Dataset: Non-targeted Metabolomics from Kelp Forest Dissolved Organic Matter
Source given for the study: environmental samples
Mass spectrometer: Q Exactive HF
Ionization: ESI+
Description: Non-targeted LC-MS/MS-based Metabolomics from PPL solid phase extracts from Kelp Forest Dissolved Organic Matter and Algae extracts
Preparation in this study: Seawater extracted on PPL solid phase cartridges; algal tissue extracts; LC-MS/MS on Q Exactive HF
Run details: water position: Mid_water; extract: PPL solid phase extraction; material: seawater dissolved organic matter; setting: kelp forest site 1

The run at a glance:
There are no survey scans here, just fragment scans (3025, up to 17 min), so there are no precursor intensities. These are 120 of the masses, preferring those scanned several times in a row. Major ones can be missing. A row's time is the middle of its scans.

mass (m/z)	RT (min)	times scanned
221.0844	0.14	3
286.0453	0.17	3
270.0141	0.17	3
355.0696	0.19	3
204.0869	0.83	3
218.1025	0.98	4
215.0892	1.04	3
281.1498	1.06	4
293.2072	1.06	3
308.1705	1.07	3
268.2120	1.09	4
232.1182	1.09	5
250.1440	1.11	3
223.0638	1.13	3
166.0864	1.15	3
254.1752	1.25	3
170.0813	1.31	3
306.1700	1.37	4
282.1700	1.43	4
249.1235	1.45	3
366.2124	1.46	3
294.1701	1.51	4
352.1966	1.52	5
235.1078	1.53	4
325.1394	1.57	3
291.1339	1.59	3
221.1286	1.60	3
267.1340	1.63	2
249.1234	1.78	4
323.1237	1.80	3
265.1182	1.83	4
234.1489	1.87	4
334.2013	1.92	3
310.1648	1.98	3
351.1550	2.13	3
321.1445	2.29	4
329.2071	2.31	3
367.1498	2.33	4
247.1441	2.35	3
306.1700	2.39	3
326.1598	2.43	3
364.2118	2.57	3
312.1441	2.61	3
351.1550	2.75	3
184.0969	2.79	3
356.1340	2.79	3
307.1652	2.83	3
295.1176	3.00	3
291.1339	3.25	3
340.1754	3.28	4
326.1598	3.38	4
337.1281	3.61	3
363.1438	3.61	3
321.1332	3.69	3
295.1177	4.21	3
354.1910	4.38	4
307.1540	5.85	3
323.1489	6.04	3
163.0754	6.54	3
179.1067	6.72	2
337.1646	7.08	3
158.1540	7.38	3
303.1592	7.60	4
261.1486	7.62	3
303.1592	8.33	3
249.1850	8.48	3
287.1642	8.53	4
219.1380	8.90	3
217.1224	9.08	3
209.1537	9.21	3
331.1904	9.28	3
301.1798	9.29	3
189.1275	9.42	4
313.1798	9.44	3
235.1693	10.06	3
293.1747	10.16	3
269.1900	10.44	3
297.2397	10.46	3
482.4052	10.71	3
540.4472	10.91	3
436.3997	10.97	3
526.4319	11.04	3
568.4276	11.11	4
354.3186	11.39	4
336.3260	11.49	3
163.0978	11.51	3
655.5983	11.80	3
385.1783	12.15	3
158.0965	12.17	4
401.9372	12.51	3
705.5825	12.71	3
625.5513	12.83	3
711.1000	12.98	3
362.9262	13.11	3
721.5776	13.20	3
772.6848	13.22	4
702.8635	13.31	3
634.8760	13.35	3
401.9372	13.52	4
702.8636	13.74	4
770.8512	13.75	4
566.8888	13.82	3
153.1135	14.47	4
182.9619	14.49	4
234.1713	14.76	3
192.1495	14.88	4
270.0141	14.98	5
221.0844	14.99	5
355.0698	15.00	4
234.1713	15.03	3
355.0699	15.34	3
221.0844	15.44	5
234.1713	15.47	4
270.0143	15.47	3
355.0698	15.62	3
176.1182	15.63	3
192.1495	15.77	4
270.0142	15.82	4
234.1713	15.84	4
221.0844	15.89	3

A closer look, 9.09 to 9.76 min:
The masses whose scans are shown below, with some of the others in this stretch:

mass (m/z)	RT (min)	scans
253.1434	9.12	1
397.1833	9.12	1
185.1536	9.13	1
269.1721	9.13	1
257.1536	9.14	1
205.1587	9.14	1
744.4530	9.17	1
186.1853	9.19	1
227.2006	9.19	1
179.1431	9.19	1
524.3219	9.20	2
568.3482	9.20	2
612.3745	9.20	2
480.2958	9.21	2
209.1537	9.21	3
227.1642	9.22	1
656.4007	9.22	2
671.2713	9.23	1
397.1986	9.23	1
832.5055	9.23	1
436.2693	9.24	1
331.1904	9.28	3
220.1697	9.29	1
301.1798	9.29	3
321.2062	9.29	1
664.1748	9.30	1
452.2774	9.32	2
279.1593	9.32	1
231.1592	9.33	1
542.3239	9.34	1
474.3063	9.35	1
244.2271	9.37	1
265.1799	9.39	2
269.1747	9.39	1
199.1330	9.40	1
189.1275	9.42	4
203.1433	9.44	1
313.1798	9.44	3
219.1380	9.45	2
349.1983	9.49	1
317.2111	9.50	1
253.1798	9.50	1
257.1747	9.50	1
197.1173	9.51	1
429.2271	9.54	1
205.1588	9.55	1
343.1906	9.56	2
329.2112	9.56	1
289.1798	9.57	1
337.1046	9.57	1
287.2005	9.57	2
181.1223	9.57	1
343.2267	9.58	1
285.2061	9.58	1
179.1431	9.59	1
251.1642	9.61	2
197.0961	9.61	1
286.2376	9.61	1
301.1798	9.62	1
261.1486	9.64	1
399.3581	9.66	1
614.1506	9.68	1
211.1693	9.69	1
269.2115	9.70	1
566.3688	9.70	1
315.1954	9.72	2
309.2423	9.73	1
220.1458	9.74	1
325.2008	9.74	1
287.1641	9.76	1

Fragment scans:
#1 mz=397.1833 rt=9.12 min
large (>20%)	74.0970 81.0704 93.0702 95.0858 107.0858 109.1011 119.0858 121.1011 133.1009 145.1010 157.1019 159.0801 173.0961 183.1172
C18H30NaO8+; most likely C18H30O8 as [M+Na]+. No structure assigned. Another ion of the same compound would help confirm this.
Peak assignments:
- 81.0704 C6H9+
- 93.0702 C7H9+
- 95.0858 C7H11+
- 107.0858 C8H11+
- 109.1011 C8H13+
- 119.0858 C9H11+
- 121.1011 C9H13+
- 133.1009 C10H13+
- 145.1010 C11H13+
- 157.1019 C12H13+
- 159.0801 C11H11O+
- 173.0961 C12H13O+
- 183.1172 C14H15+

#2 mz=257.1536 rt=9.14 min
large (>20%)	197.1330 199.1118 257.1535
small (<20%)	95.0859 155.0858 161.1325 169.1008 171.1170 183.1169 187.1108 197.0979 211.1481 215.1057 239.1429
Tentative composition C17H21O2+. A better scan would help confirm this.
Peak assignments:
- 95.0859 C7H11+
- 155.0858 C12H11+
- 161.1325 C12H17+ (C5H4O2 lost)
- 169.1008 C13H13+ (C4H8O2 lost)
- 171.1170 C13H15+ (C4H6O2 lost)
- 183.1169 C14H15+ (C3H6O2 lost)
- 197.1330 C15H17+ (C2H4O2 lost)
- 199.1118 C14H15O+ (C3H6O lost)
- 211.1481 C16H19+ (CH2O2 lost)
- 239.1429 C17H19O+ (H2O lost)
- 257.1535 C17H21O2+ precursor
Ranked candidates for C17H20O2 [M+H]+:
- O=C1C=C2CCC3C(=C2CC1)C=CC1C(O)CCC31 (9%)
- O=C1C=C2CC(O)C3C(=C2CC1)C=CC1CCCC13 (6%)
- CC(C)c1ccc(C2=CC(=CC(=O)O)CCC2)cc1 (6%)
- not listed (79%)

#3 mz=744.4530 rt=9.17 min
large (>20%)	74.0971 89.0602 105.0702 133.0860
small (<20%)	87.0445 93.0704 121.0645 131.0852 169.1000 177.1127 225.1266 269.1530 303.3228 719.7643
Tentative composition C38H66NO13+.
Peak assignments:
- 87.0445 C4H7O2+
- 89.0602 C4H9O2+
- 93.0704 C7H9+
- 105.0702 C8H9+
- 121.0645 C8H9O+
- 131.0852 C10H11+
- 133.0860 C6H13O3+
- 177.1127 C8H17O4+

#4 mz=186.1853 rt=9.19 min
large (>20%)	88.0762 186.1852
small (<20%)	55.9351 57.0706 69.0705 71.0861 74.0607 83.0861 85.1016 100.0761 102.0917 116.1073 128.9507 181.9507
Likely undecanamide, CCCCCCCCCCC(N)=O or a close isomer (C11H23NO, [M+H]+).
Peak assignments:
- 57.0706 C4H9+
- 69.0705 C5H9+
- 71.0861 C5H11+
- 74.0607 C3H8NO+
- 83.0861 C6H11+
- 85.1016 C6H13+
- 88.0762 C4H10NO+ (C7H14 lost)
- 100.0761 C5H10NO+ (C6H14 lost)
- 102.0917 C5H12NO+ (C6H12 lost)
- 116.1073 C6H14NO+ (C5H10 lost)
- 186.1852 C11H24NO+ precursor

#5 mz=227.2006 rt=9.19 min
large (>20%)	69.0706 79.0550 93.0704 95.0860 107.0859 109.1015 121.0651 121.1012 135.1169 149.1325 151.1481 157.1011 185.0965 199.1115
The ion is C14H27O2+.
Peak assignments:
- 69.0706 C5H9+
- 79.0550 C6H7+
- 93.0704 C7H9+
- 95.0860 C7H11+
- 107.0859 C8H11+
- 109.1015 C8H13+
- 121.1012 C9H13+
- 149.1325 C11H17+
- 151.1481 C11H19+ (C3H8O2 lost)
Ranked candidates for C14H26O2 [M+H]+:
- 1,1-Diethoxy-3,7-dimethyl-2,6-octadiene, CCOC(C=C(C)CCC=C(C)C)OCC (9%)
- not listed (91%)

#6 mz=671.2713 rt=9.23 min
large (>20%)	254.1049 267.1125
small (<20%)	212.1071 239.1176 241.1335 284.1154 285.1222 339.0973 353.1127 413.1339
Tentative composition C36H39N4O9+.
Peak assignments:
- 212.1071 C14H14NO+
- 239.1176 C15H15N2O+
- 241.1335 C15H17N2O+
- 254.1049 C15H14N2O2+•
- 267.1125 C16H15N2O2+

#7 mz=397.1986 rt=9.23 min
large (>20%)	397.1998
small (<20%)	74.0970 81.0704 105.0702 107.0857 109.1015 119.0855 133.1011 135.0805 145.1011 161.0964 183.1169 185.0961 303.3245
Tentative composition C22H30NaO5+.
Peak assignments:
- 81.0704 C6H9+
- 105.0702 C8H9+
- 107.0857 C8H11+
- 109.1015 C8H13+
- 119.0855 C9H11+
- 133.1011 C10H13+
- 135.0805 C9H11O+
- 145.1011 C11H13+
- 161.0964 C11H13O+
- 183.1169 C14H15+
- 185.0961 C13H13O+
- 397.1998 C22H30NaO5+ precursor

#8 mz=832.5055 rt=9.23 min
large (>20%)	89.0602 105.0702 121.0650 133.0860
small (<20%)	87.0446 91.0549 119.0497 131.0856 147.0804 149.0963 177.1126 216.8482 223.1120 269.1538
C42H74NO15+; most likely C42H70O15 as [M+NH4]+. No structure assigned.
Peak assignments:
- 87.0446 C4H7O2+
- 89.0602 C4H9O2+
- 91.0549 C7H7+
- 105.0702 C8H9+
- 119.0497 C8H7O+
- 121.0650 C8H9O+
- 131.0856 C10H11+
- 133.0860 C6H13O3+
- 147.0804 C10H11O+
- 149.0963 C10H13O+
- 177.1126 C8H17O4+
- 223.1120 C16H15O+
- 269.1538 C18H21O2+

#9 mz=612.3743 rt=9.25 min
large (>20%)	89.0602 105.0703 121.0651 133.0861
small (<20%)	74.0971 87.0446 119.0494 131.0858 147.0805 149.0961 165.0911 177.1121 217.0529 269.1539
C32H54NO10+; most likely C32H50O10 as [M+NH4]+. No structure assigned.
Peak assignments:
- 87.0446 C4H7O2+
- 89.0602 C4H9O2+
- 105.0703 C8H9+
- 119.0494 C8H7O+
- 121.0651 C8H9O+
- 131.0858 C10H11+
- 133.0861 C6H13O3+
- 147.0805 C10H11O+
- 149.0961 C10H13O+
- 165.0911 C10H13O2+
- 177.1121 C8H17O4+
- 269.1539 C18H21O2+
Ranked candidates for C32H50O10 [M+NH4]+:
- CC(c1ccccc1)c1ccc(OCCOCCOCCOCCOCCOCCOCCOCCOCCO)cc1 (in silico) (9%)
- OCCOCCOCCOCCOCCOCCOCCOCCOCCOc1ccccc1CCc1ccccc1 (in silico) (3%)
- not listed (88%)

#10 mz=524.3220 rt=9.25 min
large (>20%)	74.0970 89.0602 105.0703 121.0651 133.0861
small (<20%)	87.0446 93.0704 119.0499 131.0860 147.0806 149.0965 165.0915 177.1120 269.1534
Tentative composition C28H46NO8+.
Peak assignments:
- 87.0446 C4H7O2+
- 93.0704 C7H9+
- 105.0703 C8H9+
- 119.0499 C8H7O+
- 121.0651 C8H9O+
- 131.0860 C10H11+
- 147.0806 C10H11O+
- 149.0965 C10H13O+
- 165.0915 C10H13O2+
- 269.1534 C18H21O2+

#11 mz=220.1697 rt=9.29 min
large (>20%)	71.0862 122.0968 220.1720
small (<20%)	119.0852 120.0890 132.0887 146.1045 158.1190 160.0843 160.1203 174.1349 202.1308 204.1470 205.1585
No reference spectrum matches. Formula candidates: C14H22NO+ 0.36. Fragments with one fitting formula: 122.0968 C8H12N+, 71.0862 C5H11+.

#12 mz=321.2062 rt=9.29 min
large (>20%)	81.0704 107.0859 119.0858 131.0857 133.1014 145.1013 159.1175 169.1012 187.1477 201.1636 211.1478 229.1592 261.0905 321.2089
C19H29O4+; most likely C19H28O4 as [M+H]+. No structure assigned.
Peak assignments:
- 81.0704 C6H9+
- 107.0859 C8H11+
- 119.0858 C9H11+
- 131.0857 C10H11+
- 133.1014 C10H13+
- 145.1013 C11H13+
- 159.1175 C12H15+
- 169.1012 C13H13+
- 187.1477 C14H19+
- 201.1636 C15H21+
- 211.1478 C16H19+
- 229.1592 C16H21O+ (C3H8O3 lost)
- 321.2089 C19H29O4+ precursor

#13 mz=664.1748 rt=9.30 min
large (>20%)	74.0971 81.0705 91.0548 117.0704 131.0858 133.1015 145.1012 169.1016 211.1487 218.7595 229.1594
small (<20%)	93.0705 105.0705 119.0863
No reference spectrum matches. No formula scored well. Fragments with one fitting formula: 169.1016 C13H13+, 145.1012 C11H13+, 133.1015 C10H13+, 131.0858 C10H11+, 119.0863 C9H11+, 117.0704 C9H9+, 105.0705 C8H9+, 93.0705 C7H9+, 91.0548 C7H7+, 81.0705 C6H9+, 74.0971 C4H12N+. Commonly read as 91.0548 (benzyl or tropylium), though other structures fit.

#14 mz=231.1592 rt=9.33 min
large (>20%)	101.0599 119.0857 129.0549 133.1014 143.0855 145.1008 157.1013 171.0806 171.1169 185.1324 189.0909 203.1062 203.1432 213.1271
The ion is C12H23O4+. Another ion of the same compound would help confirm this.

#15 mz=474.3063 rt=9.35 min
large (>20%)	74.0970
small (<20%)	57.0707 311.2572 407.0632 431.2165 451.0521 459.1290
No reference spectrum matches. Formula candidates: C24H44NO8+ 0.19. Fragments with one fitting formula: 74.0970 C4H12N+.

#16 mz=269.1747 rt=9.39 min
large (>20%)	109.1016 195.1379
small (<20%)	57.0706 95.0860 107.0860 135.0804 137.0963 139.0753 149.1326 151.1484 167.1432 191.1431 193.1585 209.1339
C15H25O4+; most likely C15H24O4 as [M+H]+. No structure assigned.
Peak assignments:
- 57.0706 C4H9+
- 95.0860 C7H11+
- 107.0860 C8H11+
- 109.1016 C8H13+
- 135.0804 C9H11O+
- 137.0963 C9H13O+
- 139.0753 C8H11O2+
- 149.1326 C11H17+
- 151.1484 C11H19+
- 167.1432 C11H19O+
- 191.1431 C13H19O+ (C2H6O3 lost)
- 193.1585 C13H21O+ (C2H4O3 lost)
- 195.1379 C12H19O2+ (C3H6O2 lost)

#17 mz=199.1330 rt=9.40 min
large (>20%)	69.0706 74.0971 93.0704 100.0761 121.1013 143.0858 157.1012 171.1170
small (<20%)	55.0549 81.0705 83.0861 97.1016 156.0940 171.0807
The ion is C11H19O3+.

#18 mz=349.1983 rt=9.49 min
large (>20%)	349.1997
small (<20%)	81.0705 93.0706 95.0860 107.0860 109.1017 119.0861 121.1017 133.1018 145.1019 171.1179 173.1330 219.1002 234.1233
Tentative composition C18H30NaO5+. A better scan would help confirm this.
Peak assignments:
- 81.0705 C6H9+
- 93.0706 C7H9+
- 95.0860 C7H11+
- 107.0860 C8H11+
- 109.1017 C8H13+
- 119.0861 C9H11+
- 121.1017 C9H13+
- 133.1018 C10H13+
- 145.1019 C11H13+
- 171.1179 C13H15+
- 173.1330 C13H17+
- 219.1002 C11H16NaO3+
- 349.1997 C18H30NaO5+ precursor

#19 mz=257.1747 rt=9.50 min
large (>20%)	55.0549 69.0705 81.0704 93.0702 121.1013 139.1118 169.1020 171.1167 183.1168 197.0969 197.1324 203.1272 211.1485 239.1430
Tentative composition C14H25O4+.
Peak assignments:
- 55.0549 C4H7+
- 69.0705 C5H9+
- 81.0704 C6H9+
- 93.0702 C7H9+
- 121.1013 C9H13+
- 139.1118 C9H15O+
- 169.1020 C13H13+
- 171.1167 C13H15+

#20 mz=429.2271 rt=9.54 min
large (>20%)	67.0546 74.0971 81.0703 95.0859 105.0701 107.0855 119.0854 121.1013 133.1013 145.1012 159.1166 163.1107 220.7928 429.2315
Tentative composition C25H33O6+.
Peak assignments:
- 67.0546 C5H7+
- 81.0703 C6H9+
- 95.0859 C7H11+
- 105.0701 C8H9+
- 107.0855 C8H11+
- 119.0854 C9H11+
- 121.1013 C9H13+
- 133.1013 C10H13+
- 145.1012 C11H13+
- 159.1166 C12H15+
- 429.2315 C25H33O6+ precursor

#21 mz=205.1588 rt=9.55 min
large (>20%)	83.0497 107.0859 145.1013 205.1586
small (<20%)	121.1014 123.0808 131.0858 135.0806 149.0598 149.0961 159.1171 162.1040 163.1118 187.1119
The ion is C14H21O+. A better scan would help confirm this.
Peak assignments:
- 83.0497 C5H7O+
- 107.0859 C8H11+ (C6H10O lost)
- 121.1014 C9H13+ (C5H8O lost)
- 123.0808 C8H11O+ (C6H10 lost)
- 131.0858 C10H11+ (C4H10O lost)
- 135.0806 C9H11O+ (C5H10 lost)
- 145.1013 C11H13+ (C3H8O lost)
- 149.0961 C10H13O+ (C4H8 lost)
- 159.1171 C12H15+ (C2H6O lost)
- 162.1040 C11H14O+•
- 163.1118 C11H15O+ (C3H6 lost)
- 205.1586 C14H21O+ precursor

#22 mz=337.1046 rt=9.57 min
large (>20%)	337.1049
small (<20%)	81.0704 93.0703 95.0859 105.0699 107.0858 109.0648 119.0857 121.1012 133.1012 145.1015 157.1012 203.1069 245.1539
Tentative composition C15H22KO6+.
Peak assignments:
- 81.0704 C6H9+
- 93.0703 C7H9+
- 95.0859 C7H11+
- 105.0699 C8H9+
- 107.0858 C8H11+
- 109.0648 C7H9O+
- 119.0857 C9H11+
- 121.1012 C9H13+
- 133.1012 C10H13+
- 145.1015 C11H13+
- 157.1012 C12H13+
- 203.1069 C13H15O2+
- 337.1049 C15H22KO6+ precursor

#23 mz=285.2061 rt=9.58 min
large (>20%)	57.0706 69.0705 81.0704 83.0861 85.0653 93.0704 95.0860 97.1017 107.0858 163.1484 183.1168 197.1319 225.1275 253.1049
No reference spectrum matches. No formula scored well. Fragments with one fitting formula: 163.1484 C12H19+, 107.0858 C8H11+, 97.1017 C7H13+, 95.0860 C7H11+, 93.0704 C7H9+, 85.0653 C5H9O+, 83.0861 C6H11+, 81.0704 C6H9+, 69.0705 C5H9+.

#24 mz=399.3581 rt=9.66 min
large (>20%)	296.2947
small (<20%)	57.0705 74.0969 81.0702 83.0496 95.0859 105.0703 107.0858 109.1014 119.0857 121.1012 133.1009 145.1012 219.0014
C23H47N2O3+; most likely C23H46N2O3 as [M+H]+. No structure assigned. Class: Carboxylic acids and derivatives.
Peak assignments:
- 57.0705 C4H9+
- 74.0969 C4H12N+
- 81.0702 C6H9+
- 83.0496 C5H7O+
- 95.0859 C7H11+
- 105.0703 C8H9+
- 107.0858 C8H11+
- 109.1014 C8H13+
- 119.0857 C9H11+
- 121.1012 C9H13+
- 133.1009 C10H13+
- 145.1012 C11H13+
- 296.2947 C19H38NO+
Ranked candidates for C23H46N2O3 [M+H]+:
- pendecamaine, CCCCCCCCCCCCCCCC(=O)NCCC[N+](C)(C)CC(=O)[O-] (50%)
- not listed (50%)

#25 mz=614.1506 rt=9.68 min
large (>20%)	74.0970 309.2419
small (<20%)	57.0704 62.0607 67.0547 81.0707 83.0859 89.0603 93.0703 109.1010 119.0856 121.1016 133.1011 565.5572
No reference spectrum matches. No formula scored well. Fragments with one fitting formula: 133.1011 C10H13+, 121.1016 C9H13+, 119.0856 C9H11+, 109.1010 C8H13+, 93.0703 C7H9+, 89.0603 C4H9O2+, 83.0859 C6H11+, 74.0970 C4H12N+, 67.0547 C5H7+, 62.0607 C2H8NO+, 57.0704 C4H9+.

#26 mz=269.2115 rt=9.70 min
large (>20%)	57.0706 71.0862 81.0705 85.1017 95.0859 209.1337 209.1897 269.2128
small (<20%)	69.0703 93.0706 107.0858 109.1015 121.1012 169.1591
The ion is C16H29O3+.
Peak assignments:
- 57.0706 C4H9+
- 69.0703 C5H9+
- 71.0862 C5H11+
- 81.0705 C6H9+
- 85.1017 C6H13+
- 93.0706 C7H9+
- 95.0859 C7H11+
- 107.0858 C8H11+
- 109.1015 C8H13+
- 121.1012 C9H13+
- 169.1591 C11H21O+
- 209.1897 C14H25O+ (C2H4O2 lost)
- 269.2128 C16H29O3+ precursor
Ranked candidates:
- COC(C)(C)CCCC(C)CC=CC(C)=CC(=O)O as [M+H]+ (7%)
- CCCCCCCCCCC(=O)OC(CC)CC(=O)O as [M+H-H2O]+ (in silico) (5%)
- not listed (88%)

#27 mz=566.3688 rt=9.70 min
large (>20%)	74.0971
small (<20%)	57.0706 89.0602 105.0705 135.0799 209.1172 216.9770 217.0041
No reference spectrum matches. No formula scored well. Fragments with one fitting formula: 89.0602 C4H9O2+, 74.0971 C4H12N+.

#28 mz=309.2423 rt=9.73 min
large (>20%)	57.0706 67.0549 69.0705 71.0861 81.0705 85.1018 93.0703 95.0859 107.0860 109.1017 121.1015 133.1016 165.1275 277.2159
The ion is C19H33O3+.
Peak assignments:
- 57.0706 C4H9+
- 67.0549 C5H7+
- 69.0705 C5H9+
- 71.0861 C5H11+
- 81.0705 C6H9+
- 85.1018 C6H13+
- 93.0703 C7H9+
- 95.0859 C7H11+
- 107.0860 C8H11+
- 109.1017 C8H13+
- 121.1015 C9H13+
- 133.1016 C10H13+
- 165.1275 C11H17O+

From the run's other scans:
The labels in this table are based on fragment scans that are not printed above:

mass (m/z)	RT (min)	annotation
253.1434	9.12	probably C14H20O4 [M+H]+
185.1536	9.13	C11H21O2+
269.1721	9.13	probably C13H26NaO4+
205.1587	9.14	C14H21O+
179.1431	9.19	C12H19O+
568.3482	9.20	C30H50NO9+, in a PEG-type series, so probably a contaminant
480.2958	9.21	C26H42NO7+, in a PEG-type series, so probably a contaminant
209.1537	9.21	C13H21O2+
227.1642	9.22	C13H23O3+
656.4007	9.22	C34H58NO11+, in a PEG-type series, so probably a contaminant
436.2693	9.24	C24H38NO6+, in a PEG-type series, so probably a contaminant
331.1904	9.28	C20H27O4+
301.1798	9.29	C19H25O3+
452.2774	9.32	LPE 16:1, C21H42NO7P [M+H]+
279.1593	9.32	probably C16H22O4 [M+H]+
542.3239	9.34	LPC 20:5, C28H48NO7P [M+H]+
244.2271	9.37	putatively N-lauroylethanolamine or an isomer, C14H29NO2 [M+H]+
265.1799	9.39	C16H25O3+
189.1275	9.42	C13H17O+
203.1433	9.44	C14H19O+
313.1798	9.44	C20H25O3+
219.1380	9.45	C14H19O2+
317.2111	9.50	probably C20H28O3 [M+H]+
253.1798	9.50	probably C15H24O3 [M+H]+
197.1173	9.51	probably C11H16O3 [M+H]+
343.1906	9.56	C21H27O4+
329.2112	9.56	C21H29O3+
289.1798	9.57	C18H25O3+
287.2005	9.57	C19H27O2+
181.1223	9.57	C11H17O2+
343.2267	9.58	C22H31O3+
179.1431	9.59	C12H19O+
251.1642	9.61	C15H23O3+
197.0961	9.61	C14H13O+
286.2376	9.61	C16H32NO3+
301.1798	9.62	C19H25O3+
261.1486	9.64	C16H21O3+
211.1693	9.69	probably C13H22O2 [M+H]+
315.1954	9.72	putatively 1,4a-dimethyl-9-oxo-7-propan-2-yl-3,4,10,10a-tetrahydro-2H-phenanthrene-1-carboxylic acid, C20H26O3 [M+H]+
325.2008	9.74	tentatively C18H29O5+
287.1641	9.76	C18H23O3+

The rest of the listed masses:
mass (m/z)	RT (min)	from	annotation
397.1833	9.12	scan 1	probably C18H30O8 [M+Na]+
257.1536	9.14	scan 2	tentatively C17H21O2+
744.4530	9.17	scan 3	tentatively C38H66NO13+
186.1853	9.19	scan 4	likely undecanamide or an isomer, C11H23NO [M+H]+
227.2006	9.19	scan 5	C14H27O2+
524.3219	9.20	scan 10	tentatively C28H46NO8+, in a PEG-type series, so probably a contaminant
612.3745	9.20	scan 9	probably C32H50O10 [M+NH4]+, in a PEG-type series, so probably a contaminant
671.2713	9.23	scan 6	tentatively C36H39N4O9+
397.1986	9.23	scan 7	tentatively C22H30NaO5+
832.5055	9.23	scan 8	probably C42H70O15 [M+NH4]+
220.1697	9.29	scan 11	unknown
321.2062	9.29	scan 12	probably C19H28O4 [M+H]+
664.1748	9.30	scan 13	unknown
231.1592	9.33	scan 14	probably C12H23O4+
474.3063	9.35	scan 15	unknown
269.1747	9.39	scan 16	probably C15H24O4 [M+H]+
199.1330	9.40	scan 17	probably C11H19O3+
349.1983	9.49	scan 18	tentatively C18H30NaO5+
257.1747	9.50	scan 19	tentatively C14H25O4+
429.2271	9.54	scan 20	tentatively C25H33O6+
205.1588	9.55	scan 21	probably C14H21O+
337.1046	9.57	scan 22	tentatively C15H22KO6+
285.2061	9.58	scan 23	unknown
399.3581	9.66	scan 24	probably C23H46N2O3 [M+H]+
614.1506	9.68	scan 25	unknown
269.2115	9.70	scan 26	C16H29O3+
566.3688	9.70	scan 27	unknown
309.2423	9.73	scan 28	C19H33O3+
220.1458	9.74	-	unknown